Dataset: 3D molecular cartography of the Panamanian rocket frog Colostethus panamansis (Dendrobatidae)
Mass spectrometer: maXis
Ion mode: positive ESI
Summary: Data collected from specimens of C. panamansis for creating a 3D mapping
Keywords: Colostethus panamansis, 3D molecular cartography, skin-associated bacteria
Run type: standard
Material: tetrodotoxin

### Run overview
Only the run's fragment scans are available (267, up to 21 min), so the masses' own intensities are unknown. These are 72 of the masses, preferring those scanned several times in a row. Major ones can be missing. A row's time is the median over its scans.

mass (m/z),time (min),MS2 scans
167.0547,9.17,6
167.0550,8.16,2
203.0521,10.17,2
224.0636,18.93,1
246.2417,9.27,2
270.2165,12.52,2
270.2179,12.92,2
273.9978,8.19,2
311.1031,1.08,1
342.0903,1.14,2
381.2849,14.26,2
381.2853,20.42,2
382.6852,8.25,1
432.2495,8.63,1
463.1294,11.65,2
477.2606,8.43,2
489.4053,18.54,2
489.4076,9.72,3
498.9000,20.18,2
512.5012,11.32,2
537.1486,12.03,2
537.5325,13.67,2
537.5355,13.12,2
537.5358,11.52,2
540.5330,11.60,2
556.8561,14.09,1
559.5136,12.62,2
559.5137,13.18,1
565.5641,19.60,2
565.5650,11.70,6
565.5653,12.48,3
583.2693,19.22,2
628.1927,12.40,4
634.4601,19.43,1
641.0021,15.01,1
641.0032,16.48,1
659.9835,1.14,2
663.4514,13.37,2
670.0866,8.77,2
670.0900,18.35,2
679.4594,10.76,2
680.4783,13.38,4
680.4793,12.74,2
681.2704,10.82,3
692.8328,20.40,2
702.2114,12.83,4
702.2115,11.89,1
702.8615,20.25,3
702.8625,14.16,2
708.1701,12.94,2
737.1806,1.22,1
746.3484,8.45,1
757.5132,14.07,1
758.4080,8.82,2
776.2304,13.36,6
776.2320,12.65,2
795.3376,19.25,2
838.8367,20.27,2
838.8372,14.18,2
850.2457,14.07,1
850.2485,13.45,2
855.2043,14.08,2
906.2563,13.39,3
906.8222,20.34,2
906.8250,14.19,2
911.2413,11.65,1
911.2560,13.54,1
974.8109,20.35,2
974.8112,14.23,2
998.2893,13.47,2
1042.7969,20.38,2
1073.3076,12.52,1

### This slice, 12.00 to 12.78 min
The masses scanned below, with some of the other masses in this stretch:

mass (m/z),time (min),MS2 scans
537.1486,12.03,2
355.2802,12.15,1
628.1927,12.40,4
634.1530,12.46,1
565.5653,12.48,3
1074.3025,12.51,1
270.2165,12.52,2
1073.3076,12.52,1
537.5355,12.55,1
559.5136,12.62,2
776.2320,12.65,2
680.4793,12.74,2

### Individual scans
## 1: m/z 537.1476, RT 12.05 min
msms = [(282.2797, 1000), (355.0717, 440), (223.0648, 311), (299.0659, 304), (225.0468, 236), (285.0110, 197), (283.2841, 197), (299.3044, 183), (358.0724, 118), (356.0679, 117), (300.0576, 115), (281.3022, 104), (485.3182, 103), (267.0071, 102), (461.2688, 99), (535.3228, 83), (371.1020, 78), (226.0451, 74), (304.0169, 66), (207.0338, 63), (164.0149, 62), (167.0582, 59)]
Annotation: Reads as siloxane background ion. This scan alone may not settle the call.

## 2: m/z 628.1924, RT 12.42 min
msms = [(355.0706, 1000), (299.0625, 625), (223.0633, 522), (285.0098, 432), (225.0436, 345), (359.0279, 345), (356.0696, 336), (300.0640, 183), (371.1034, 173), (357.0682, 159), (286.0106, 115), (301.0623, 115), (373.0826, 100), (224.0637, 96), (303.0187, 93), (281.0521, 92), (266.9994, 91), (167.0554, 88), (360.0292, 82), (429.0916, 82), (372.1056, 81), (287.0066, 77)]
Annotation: Reads as siloxane background ion.

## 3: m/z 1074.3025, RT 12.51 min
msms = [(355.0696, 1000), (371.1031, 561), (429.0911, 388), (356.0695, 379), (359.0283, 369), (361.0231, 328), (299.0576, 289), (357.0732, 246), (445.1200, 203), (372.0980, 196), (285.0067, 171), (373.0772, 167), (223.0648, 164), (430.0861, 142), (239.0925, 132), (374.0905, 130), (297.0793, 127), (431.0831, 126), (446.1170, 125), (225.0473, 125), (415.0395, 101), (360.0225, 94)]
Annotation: Reads as siloxane background ion.

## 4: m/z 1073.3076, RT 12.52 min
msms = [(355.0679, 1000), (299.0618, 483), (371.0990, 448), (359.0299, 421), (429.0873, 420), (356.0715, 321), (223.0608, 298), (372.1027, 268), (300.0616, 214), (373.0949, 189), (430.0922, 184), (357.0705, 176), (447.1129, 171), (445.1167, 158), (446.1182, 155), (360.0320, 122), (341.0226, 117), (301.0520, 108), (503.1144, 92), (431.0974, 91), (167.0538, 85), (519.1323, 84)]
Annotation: Reads as siloxane background ion.

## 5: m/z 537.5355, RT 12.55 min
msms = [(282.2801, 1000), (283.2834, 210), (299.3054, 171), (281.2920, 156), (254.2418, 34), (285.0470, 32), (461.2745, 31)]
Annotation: [M+H]+ of C34H68N2O2; a weak lead is N-[2-(hexadecanoylamino)ethyl]hexadecanamide, CCCCCCCCCCCCCCCC(=O)NCCNC(=O)CCCCCCCCCCCCCCC or something close to it. Likely class: Fatty Acyls.
Assigned peaks:
281.2920 = C18H37N2+
282.2801 = C18H36NO+
299.3054 = C18H39N2O+

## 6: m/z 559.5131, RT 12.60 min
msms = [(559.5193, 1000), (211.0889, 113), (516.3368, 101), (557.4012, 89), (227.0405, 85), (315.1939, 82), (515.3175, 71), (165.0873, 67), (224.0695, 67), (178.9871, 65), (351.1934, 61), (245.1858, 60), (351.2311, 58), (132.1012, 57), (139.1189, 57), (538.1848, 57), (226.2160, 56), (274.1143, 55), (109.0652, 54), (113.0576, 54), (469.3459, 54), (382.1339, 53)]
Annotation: Elutes with scan 5, and together they fit one molecule, C34H68N2O2, as [M+H]+ there and [M+Na]+ here. The ion is then C34H68N2NaO2+.

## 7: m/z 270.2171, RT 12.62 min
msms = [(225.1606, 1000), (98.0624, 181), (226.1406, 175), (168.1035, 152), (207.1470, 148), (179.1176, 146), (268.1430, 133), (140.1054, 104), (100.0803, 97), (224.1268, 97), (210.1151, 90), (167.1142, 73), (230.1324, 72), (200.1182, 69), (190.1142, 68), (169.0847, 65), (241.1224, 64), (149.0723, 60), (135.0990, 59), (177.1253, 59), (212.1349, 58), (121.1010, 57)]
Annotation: C14H28N3O2+; most likely C14H27N3O2 as [M+H]+. No structure assigned.
Assigned peaks:
121.1010 = C9H13+
140.1054 = C8H14NO+
168.1035 = C9H14NO2+
177.1253 = C12H17O+
207.1470 = C12H19N2O+
225.1606 = C12H21N2O2+

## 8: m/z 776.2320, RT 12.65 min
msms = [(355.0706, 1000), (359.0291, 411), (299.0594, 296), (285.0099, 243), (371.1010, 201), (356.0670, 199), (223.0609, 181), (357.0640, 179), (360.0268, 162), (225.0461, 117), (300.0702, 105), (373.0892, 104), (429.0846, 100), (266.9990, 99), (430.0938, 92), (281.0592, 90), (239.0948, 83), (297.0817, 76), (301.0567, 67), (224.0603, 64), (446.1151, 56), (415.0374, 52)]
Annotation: Reads as siloxane background ion.

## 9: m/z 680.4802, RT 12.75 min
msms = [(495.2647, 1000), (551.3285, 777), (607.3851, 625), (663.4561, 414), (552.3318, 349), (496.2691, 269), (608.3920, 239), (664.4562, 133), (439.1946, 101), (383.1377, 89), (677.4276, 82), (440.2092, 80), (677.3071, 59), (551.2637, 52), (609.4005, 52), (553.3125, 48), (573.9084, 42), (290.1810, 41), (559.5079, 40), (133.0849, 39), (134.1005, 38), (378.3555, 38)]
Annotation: Ion formula probably C42H67NO4P+. Likely class: Organic phosphoric acids and derivatives.
Assigned peaks:
383.1377 = C22H24O4P+
495.2647 = C30H40O4P+
551.3285 = C34H48O4P+
607.3851 = C38H56O4P+
608.3920 = C37H55NO4P+
609.4005 = C38H58O4P+
663.4561 = C42H64O4P+
664.4562 = C41H63NO4P+

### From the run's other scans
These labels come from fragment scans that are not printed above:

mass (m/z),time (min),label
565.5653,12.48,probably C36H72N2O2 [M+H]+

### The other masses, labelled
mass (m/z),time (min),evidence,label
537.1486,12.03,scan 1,probably a siloxane background ion
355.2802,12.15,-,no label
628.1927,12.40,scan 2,probably a siloxane background ion
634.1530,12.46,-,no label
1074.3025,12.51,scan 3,probably a siloxane background ion
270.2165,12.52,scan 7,probably C14H27N3O2 [M+H]+
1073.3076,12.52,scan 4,probably a siloxane background ion
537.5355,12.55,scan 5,"tentatively N-[2-(hexadecanoylamino)ethyl]hexadecanamide or an isomer, C34H68N2O2 [M+H]+, usually a lab contaminant"
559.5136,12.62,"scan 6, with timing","probably [M+Na]+ of the molecule that gives 537.5355 (tentatively N-[2-(hexadecanoylamino)ethyl]hexadecanamide or an isomer), usually a lab contaminant"
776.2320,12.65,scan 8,probably a siloxane background ion
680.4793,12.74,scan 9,tentatively C42H67NO4P+

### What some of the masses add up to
- At 12.55 min, 2 masses probably come from one molecule, tentatively N-[2-(hexadecanoylamino)ethyl]hexadecanamide or an isomer (C34H68N2O2), usually a lab contaminant: 537.5355 [M+H]+ and 559.5136 [M+Na]+.